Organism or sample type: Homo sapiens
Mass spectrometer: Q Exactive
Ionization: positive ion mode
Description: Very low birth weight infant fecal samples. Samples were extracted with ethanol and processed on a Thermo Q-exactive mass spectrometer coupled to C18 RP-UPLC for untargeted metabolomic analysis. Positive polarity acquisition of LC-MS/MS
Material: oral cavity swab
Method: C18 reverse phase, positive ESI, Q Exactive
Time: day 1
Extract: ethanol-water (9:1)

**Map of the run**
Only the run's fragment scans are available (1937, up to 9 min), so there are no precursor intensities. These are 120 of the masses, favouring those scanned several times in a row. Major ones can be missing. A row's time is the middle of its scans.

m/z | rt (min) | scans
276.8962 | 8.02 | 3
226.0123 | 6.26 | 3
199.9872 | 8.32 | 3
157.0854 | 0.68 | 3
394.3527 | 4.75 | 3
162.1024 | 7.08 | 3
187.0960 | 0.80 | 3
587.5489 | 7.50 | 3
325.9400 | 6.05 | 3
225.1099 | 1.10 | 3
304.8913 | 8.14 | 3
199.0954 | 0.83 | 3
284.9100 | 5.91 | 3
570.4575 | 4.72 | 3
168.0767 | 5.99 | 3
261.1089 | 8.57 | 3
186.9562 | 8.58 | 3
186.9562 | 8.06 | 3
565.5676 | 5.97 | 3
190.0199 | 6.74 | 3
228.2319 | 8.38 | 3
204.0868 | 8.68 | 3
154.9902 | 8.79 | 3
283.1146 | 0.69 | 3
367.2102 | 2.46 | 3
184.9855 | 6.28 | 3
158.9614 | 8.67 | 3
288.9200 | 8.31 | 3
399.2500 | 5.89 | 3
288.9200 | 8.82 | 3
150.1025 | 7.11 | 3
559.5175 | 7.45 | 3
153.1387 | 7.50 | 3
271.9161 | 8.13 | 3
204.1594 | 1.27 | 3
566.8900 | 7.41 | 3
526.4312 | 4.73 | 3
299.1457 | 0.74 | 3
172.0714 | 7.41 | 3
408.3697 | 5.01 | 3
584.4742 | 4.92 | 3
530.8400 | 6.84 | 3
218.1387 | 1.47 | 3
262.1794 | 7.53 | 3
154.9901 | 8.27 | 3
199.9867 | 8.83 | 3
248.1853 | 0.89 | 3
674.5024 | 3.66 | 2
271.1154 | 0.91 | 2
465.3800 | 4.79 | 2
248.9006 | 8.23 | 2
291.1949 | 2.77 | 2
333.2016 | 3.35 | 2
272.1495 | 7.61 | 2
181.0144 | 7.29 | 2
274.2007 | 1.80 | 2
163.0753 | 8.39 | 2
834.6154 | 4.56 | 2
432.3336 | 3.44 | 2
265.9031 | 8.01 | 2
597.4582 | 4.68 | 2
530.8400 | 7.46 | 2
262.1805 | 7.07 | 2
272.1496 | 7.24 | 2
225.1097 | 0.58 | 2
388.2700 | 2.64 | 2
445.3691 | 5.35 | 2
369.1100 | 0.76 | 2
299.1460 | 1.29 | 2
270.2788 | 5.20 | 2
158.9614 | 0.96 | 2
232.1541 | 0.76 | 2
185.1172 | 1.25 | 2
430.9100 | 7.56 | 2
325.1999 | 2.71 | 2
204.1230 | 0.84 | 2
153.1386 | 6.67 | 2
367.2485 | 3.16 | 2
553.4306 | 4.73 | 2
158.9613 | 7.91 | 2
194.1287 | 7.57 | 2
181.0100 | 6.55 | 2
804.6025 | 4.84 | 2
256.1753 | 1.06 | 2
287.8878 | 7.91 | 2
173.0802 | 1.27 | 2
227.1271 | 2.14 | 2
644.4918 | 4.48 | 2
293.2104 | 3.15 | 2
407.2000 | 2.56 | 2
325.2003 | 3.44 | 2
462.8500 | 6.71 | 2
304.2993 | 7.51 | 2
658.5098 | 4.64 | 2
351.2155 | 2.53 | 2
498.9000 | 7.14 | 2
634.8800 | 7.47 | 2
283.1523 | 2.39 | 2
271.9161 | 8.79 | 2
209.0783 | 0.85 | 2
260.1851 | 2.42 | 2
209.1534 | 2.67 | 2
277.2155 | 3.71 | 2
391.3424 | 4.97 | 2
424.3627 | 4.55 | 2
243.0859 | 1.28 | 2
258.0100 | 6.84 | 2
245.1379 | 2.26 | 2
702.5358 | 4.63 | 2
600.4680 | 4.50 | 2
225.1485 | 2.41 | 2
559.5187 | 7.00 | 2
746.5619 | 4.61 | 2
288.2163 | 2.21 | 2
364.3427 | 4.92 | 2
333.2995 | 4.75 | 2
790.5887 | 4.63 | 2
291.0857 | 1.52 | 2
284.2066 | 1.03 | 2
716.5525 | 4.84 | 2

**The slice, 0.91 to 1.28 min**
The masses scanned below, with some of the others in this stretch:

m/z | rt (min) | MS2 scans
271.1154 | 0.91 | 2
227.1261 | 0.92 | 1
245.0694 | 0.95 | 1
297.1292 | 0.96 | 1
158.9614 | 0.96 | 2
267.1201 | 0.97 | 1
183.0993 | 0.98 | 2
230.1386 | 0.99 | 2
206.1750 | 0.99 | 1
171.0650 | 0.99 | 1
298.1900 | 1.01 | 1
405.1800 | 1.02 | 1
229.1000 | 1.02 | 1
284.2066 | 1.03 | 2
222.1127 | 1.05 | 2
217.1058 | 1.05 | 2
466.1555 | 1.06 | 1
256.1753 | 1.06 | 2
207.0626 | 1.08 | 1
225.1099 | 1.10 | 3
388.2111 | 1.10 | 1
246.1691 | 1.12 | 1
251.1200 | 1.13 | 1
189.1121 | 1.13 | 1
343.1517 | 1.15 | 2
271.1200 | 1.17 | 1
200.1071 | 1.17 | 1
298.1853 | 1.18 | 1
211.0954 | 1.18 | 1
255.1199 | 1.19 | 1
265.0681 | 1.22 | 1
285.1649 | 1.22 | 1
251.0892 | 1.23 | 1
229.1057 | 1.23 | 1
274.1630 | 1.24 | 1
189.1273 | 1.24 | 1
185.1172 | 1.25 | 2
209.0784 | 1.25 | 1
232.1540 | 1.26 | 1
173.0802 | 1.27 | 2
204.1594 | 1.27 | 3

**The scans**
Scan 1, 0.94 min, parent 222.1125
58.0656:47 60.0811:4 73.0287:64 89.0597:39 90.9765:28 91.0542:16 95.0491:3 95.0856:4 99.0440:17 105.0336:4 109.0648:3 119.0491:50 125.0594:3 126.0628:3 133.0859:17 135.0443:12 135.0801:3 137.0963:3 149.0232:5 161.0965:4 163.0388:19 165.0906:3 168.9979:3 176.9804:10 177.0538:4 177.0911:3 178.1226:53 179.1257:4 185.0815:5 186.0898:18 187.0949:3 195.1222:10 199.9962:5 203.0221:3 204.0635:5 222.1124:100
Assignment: Tentative composition C12H16NO3+.
Peak assignments:
- 58.0656: C3H8N+ loss of C9H8O3
- 60.0811: C3H10N+ loss of C9H6O3
- 73.0287: C3H5O2+ loss of C9H11NO
- 91.0542: C7H7+ loss of C5H9NO3
- 95.0491: C6H7O+ loss of C6H9NO2
- 95.0856: C7H11+ loss of C5H5NO3
- 99.0440: C5H7O2+ loss of C7H9NO
- 105.0336: C7H5O+ loss of C5H11NO2
- 109.0648: C7H9O+ loss of C5H7NO2
- 119.0491: C8H7O+ loss of C4H9NO2
- 125.0594: C7H9O2+ loss of C5H7NO
- 135.0443: C8H7O2+ loss of C4H9NO
- 135.0801: C9H11O+ loss of C3H5NO2
- 137.0963: C9H13O+ loss of C3H3NO2
- 149.0232: C8H5O3+ loss of C4H11N
- 161.0965: C11H13O+ loss of CH3NO2
- 163.0388: C9H7O3+ loss of C3H9N
- 165.0906: C10H13O2+ loss of C2H3NO
- 177.0538: C10H9O3+ loss of C2H7N
- 177.0911: C11H13O2+ loss of CH3NO
- 178.1226: C11H16NO+ loss of CO2
- 222.1124: C12H16NO3+ precursor

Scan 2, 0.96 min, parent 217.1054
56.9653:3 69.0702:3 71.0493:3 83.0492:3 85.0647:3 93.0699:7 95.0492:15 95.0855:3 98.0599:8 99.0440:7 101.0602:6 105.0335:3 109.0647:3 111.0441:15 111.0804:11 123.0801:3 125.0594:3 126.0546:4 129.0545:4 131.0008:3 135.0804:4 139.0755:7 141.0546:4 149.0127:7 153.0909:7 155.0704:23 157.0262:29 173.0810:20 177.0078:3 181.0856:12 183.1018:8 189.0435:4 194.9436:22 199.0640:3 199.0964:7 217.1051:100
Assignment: Neutral losses: 2 H2O to 181.0856. Fragments with one fitting formula: 95.0855 C7H11+, 93.0699 C7H9+, 69.0702 C5H9+.

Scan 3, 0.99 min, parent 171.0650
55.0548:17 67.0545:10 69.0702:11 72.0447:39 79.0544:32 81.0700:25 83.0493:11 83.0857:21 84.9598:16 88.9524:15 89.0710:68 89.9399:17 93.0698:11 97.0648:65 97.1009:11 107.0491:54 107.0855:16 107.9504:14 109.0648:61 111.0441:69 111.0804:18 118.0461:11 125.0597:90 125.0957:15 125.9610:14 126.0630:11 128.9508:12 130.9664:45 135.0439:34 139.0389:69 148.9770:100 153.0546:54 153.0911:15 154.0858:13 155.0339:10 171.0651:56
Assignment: Likely formula C8H10O4 ([M+H]+, ion C8H11O4+).
Peak assignments:
- 55.0548: C4H7+ loss of C4H4O4
- 67.0545: C5H7+ loss of C3H4O4
- 69.0702: C5H9+ loss of C3H2O4
- 79.0544: C6H7+ loss of C2H4O4
- 81.0700: C6H9+ loss of C2H2O4
- 83.0493: C5H7O+ loss of C3H4O3
- 83.0857: C6H11+ loss of C2O4
- 93.0698: C7H9+ loss of CH2O4
- 97.0648: C6H9O+ loss of C2H2O3
- 107.0491: C7H7O+ loss of CH2O2 + H2O
- 109.0648: C7H9O+ loss of CH2O3
- 111.0441: C6H7O2+ loss of C2H4O2
- 125.0597: C7H9O2+ loss of CH2O2
- 135.0439: C8H7O2+ loss of 2 H2O
- 139.0389: C7H7O3+ loss of CH4O
- 153.0546: C8H9O3+ loss of H2O
- 155.0339: C7H7O4+ loss of CH4
- 171.0651: C8H11O4+ precursor

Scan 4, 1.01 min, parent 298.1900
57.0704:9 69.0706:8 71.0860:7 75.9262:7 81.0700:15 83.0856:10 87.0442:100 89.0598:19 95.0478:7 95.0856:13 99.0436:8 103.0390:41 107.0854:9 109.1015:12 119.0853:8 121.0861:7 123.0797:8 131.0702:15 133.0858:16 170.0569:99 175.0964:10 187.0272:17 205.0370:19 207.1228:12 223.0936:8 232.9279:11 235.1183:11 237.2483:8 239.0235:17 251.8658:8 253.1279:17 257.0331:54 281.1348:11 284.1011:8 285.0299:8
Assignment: Fragments with one fitting formula: 121.0861 C5H13O3+, 119.0853 C9H11+, 109.1015 C8H13+, 107.0854 C8H11+, 95.0856 C7H11+, 89.0598 C4H9O2+, 87.0442 C4H7O2+, 83.0856 C6H11+, 81.0700 C6H9+, 71.0860 C5H11+, 69.0706 C5H9+, 57.0704 C4H9+. Possible markers: 89.0598 (polyethylene glycol unit).

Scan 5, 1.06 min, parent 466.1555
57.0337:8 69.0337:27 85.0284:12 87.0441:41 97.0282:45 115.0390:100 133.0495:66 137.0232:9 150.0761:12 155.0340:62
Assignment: Likely formula C18H24O13 ([M+NH4]+, ion C18H28NO13+).
Chance of each structure for C18H24O13 [M+NH4]+:
- O=C(OC1OC(COC2OCC(O)(CO)C2O)C(O)C(O)C1O)c1ccc(O)c(O)c1 0.13
- O=C(O)c1ccc(O)c(OC2OC(COC3OCC(O)(CO)C3O)C(O)C(O)C2O)c1 (in silico) 0.04
- O=C(O)c1ccc(OC2OC(COC3OCC(O)(CO)C3O)C(O)C(O)C2O)c(O)c1 (in silico) 0.04
- not listed 0.79
Peak assignments:
- 57.0337: C3H5O+
- 69.0337: C4H5O+
- 85.0284: C4H5O2+
- 87.0441: C4H7O2+
- 97.0282: C5H5O2+
- 115.0390: C5H7O3+
- 133.0495: C5H9O4+
- 137.0232: C7H5O3+
- 150.0761: C5H12NO4+
- 155.0340: C7H7O4+

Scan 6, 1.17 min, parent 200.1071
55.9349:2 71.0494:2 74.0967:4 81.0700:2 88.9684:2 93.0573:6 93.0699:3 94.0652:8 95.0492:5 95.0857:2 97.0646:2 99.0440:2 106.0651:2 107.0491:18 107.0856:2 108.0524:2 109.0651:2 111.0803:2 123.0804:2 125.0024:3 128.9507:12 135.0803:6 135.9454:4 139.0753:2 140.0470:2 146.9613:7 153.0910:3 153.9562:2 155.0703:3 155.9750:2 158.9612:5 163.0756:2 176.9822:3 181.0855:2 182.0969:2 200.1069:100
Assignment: Likely formula C13H13NO ([M+H]+, ion C13H14NO+).

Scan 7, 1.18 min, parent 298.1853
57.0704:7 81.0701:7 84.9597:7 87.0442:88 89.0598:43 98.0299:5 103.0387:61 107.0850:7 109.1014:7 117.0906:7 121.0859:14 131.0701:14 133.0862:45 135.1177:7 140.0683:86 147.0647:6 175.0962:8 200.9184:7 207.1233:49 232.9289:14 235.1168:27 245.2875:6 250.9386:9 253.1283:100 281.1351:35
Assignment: Composition C12H28NO7+; not identified further. A better scan would help confirm this.
Peak assignments:
- 57.0704: C4H9+
- 81.0701: C6H9+
- 87.0442: C4H7O2+
- 89.0598: C4H9O2+
- 103.0387: C4H7O3+
- 107.0850: C8H11+
- 109.1014: C8H13+
- 117.0906: C6H13O2+ loss of C6H15NO5
- 121.0859: C5H13O3+ loss of C7H15NO4
- 131.0701: C6H11O3+
- 133.0862: C6H13O3+ loss of C6H15NO4
- 135.1177: C10H15+
- 147.0647: C6H11O4+
- 207.1233: C9H19O5+ loss of C3H9NO2
- 235.1168: C10H19O6+
- 253.1283: C10H21O7+ loss of C2H7N

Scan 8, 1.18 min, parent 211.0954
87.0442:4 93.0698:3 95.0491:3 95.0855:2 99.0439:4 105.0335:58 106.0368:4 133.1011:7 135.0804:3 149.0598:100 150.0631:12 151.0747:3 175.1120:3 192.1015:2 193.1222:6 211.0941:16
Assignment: Tentatively 2-(2-Hydroxyethoxy)ethyl benzoate, O=C(OCCOCCO)c1ccccc1 or a related isomer (C11H14O4, [M+H]+). Likely class: Benzene and substituted derivatives.
Chance of each structure for C11H14O4 [M+H]+:
- 2-(2-Hydroxyethoxy)ethyl benzoate, O=C(OCCOCCO)c1ccccc1 0.44
- not listed 0.56
Peak assignments:
- 87.0442: C4H7O2+ loss of C7H8O2
- 105.0335: C7H5O+ loss of C4H10O3
- 133.1011: C10H13+ loss of CH2O4
- 149.0598: C9H9O2+ loss of C2H6O2
- 211.0941: C11H15O4+ precursor

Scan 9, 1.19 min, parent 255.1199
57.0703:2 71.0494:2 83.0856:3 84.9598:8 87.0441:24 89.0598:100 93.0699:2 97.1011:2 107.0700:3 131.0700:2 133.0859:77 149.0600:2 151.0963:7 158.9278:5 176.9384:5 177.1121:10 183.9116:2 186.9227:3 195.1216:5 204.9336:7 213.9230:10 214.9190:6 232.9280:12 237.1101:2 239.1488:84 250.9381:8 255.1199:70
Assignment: Likely formula C11H20O5 ([M+Na]+, ion C11H20NaO5+). A better scan would help confirm this.
Peak assignments:
- 87.0441: C4H7O2+ loss of C7H13NaO3
- 89.0598: C4H9O2+ loss of C7H11NaO3
- 133.0859: C6H13O3+ loss of C5H7NaO2
- 151.0963: C6H15O4+ loss of C5H5NaO
- 177.1121: C8H17O4+ loss of C3H3NaO
- 195.1216: C8H19O5+ loss of C3HNa
- 255.1199: C11H20NaO5+ precursor

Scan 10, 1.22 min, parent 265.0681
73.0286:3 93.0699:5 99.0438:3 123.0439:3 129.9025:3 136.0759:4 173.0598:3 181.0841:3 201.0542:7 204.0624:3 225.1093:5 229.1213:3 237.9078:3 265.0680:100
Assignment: Tentative composition C11H14NaO6+. A better scan would help confirm this.

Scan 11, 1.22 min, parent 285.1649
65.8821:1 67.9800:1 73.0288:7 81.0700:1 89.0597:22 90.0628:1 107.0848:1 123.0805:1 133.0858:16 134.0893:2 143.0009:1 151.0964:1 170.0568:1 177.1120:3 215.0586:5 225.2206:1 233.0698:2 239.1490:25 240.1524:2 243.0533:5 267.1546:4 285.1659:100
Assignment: Neutral losses: H2O to 267.1546. Ranked ion formulas (unconfirmed): C10H25N2O7+, score 0.69. Top candidate: [M+H]+ of C10H24N2O7. If C10H25N2O7+: fragments: 267.1546 C10H23N2O6+, 177.1120 C8H17O4+, 151.0964 C6H15O4+, 133.0858 C6H13O3+, 123.0805 C8H11O+, 107.0848 C8H11+, 89.0597 C4H9O2+, 81.0700 C6H9+, 73.0288 C3H5O2+.

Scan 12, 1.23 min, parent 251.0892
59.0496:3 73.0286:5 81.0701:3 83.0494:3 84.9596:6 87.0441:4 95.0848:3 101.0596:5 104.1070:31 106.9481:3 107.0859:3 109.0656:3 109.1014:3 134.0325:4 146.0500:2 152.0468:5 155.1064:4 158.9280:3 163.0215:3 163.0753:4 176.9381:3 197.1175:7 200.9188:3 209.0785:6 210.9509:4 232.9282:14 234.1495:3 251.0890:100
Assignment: Tentative composition C11H16NaO5+. A better scan would help confirm this.

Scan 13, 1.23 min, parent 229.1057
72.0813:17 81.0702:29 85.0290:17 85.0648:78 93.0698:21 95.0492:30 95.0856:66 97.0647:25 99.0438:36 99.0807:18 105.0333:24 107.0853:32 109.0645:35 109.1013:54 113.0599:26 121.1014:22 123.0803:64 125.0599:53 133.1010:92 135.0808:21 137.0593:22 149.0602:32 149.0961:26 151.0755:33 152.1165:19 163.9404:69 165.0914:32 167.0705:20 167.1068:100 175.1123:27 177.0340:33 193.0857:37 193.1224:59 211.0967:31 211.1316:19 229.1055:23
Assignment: Likely formula C11H16O5 ([M+H]+, ion C11H17O5+). A better scan would help confirm this.
Peak assignments:
- 81.0702: C6H9+ loss of C5H8O5
- 85.0290: C4H5O2+ loss of C7H12O3
- 85.0648: C5H9O+ loss of C6H8O4
- 93.0698: C7H9+ loss of C4H8O5
- 95.0492: C6H7O+ loss of C5H10O4
- 95.0856: C7H11+ loss of C4H6O5
- 97.0647: C6H9O+ loss of C5H8O4
- 99.0438: C5H7O2+ loss of C6H10O3
- 99.0807: C6H11O+ loss of C5H6O4
- 105.0333: C7H5O+
- 107.0853: C8H11+ loss of C3H6O5
- 109.0645: C7H9O+ loss of C4H8O4
- 109.1013: C8H13+ loss of C3H4O5
- 113.0599: C6H9O2+ loss of C5H8O3
- 121.1014: C9H13+ loss of C2H4O5
- 123.0803: C8H11O+ loss of C3H6O4
- 125.0599: C7H9O2+ loss of C4H8O3
- 133.1010: C10H13+ loss of CH4O5
- 135.0808: C9H11O+ loss of C2H6O4
- 137.0593: C8H9O2+ loss of C3H8O3
- 149.0602: C9H9O2+
- 149.0961: C10H13O+ loss of CH4O4
- 151.0755: C9H11O2+ loss of C2H6O3
- 165.0914: C10H13O2+ loss of CH2O2 + H2O
- 167.0705: C9H11O3+ loss of C2H6O2
- 167.1068: C10H15O2+ loss of CH2O3
- 193.0857: C11H13O3+ loss of 2 H2O
- 211.0967: C11H15O4+ loss of H2O
- 229.1055: C11H17O5+ precursor

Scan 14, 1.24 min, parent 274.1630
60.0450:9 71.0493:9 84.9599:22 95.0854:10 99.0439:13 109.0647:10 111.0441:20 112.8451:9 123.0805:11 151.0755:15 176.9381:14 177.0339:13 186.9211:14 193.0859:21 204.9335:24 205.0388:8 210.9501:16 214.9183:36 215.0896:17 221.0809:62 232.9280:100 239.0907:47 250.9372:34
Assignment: Tentative composition C13H24NO5+. Some main peaks are unassigned, so the spectrum may be mixed.

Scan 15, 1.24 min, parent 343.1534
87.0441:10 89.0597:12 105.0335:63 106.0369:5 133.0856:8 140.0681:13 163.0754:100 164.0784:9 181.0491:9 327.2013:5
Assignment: Tentatively Di(propylene glycol) dibenzoate, CC(COCC(C)OC(=O)c1ccccc1)OC(=O)c1ccccc1 (C20H22O5, [M+H]+). Likely class: Benzene and substituted derivatives.
Chance of each structure for C20H22O5 [M+H]+:
- Di(propylene glycol) dibenzoate, CC(COCC(C)OC(=O)c1ccccc1)OC(=O)c1ccccc1 0.59
- 2-(2-benzoyloxypropoxy)propyl benzoate, CC(COC(=O)c1ccccc1)OCC(C)OC(=O)c1ccccc1 0.11
- 3-(3-benzoyloxypropoxy)propyl benzoate, O=C(OCCCOCCCOC(=O)c1ccccc1)c1ccccc1 0.10
- 2-(1-benzoyloxypropan-2-yloxy)propyl benzoate, CC(COC(=O)c1ccccc1)OC(C)COC(=O)c1ccccc1 0.09
- not listed 0.11
Peak assignments:
- 87.0441: C4H7O2+
- 105.0335: C7H5O+
- 163.0754: C10H11O2+ loss of C10H12O3
- 181.0491: C9H9O4+ loss of C11H14O

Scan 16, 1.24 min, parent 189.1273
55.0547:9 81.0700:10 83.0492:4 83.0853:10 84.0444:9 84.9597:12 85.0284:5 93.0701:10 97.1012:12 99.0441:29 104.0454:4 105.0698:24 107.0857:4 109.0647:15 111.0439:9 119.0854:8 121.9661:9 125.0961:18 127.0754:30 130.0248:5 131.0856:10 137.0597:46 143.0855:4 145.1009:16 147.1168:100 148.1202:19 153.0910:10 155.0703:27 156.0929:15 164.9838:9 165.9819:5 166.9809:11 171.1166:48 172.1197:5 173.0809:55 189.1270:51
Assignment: Tentative composition C13H17O+.
Peak assignments:
- 55.0547: C4H7+ loss of C9H10O
- 81.0700: C6H9+ loss of C7H8O
- 83.0853: C6H11+ loss of C7H6O
- 93.0701: C7H9+ loss of C6H8O
- 97.1012: C7H13+ loss of C6H4O
- 105.0698: C8H9+ loss of C5H8O
- 107.0857: C8H11+ loss of C5H6O
- 109.0647: C7H9O+ loss of C6H8
- 119.0854: C9H11+ loss of C4H6O
- 125.0961: C8H13O+ loss of C5H4
- 131.0856: C10H11+ loss of C3H6O
- 145.1009: C11H13+ loss of C2H4O
- 147.1168: C11H15+ loss of C2H2O
- 156.0929: C12H12+•
- 171.1166: C13H15+ loss of H2O
- 189.1270: C13H17O+ precursor

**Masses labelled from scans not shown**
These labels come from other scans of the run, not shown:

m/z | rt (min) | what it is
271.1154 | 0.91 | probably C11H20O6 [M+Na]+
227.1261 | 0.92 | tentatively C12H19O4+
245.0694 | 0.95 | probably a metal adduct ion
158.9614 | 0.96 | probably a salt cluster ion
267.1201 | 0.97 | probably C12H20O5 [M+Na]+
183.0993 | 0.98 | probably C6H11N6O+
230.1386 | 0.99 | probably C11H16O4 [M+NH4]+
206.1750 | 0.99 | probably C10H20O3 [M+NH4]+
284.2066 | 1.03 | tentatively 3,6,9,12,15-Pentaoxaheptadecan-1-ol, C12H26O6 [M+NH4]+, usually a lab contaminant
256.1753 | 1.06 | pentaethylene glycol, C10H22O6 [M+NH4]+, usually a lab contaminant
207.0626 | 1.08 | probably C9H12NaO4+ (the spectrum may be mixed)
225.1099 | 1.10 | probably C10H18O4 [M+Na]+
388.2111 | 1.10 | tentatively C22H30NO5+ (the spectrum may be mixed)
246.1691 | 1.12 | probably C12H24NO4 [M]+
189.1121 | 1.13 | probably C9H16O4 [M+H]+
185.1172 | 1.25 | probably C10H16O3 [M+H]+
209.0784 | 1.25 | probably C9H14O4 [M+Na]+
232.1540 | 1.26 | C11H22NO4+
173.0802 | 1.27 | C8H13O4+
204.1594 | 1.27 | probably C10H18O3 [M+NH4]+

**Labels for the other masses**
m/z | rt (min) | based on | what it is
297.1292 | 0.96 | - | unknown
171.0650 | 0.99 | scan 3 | probably C8H10O4 [M+H]+
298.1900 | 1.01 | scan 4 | unknown
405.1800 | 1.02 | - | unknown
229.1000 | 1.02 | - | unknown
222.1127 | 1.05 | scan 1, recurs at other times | tentatively C12H16NO3+ (perhaps background, or a peak's tail)
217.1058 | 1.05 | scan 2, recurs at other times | unknown (perhaps background, or a peak's tail)
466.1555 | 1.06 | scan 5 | probably C18H24O13 [M+NH4]+
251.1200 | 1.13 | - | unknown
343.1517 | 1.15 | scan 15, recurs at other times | tentatively Di(propylene glycol) dibenzoate, C20H22O5 [M+H]+, usually a lab contaminant (perhaps background, or a peak's tail)
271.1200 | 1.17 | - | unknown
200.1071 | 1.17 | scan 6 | probably C13H13NO [M+H]+
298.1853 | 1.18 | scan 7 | probably C12H28NO7+
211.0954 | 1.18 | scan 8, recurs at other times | tentatively 2-(2-Hydroxyethoxy)ethyl benzoate or an isomer, C11H14O4 [M+H]+, usually a lab contaminant (perhaps background, or a peak's tail)
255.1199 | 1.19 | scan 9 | probably C11H20O5 [M+Na]+
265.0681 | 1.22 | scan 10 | tentatively C11H14NaO6+
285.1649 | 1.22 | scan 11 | unknown
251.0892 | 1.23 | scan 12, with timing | probably [M+Na]+ of the molecule that gives 229.1057 (C11H16O5)
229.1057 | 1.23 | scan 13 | probably C11H16O5 [M+H]+
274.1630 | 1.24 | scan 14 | tentatively C13H24NO5+ (the spectrum may be mixed)
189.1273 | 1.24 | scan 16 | tentatively C13H17O+

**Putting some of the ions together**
- At 1.23 min, 2 masses probably come from one molecule, C11H16O5: 229.1057 [M+H]+ and 251.0892 [M+Na]+.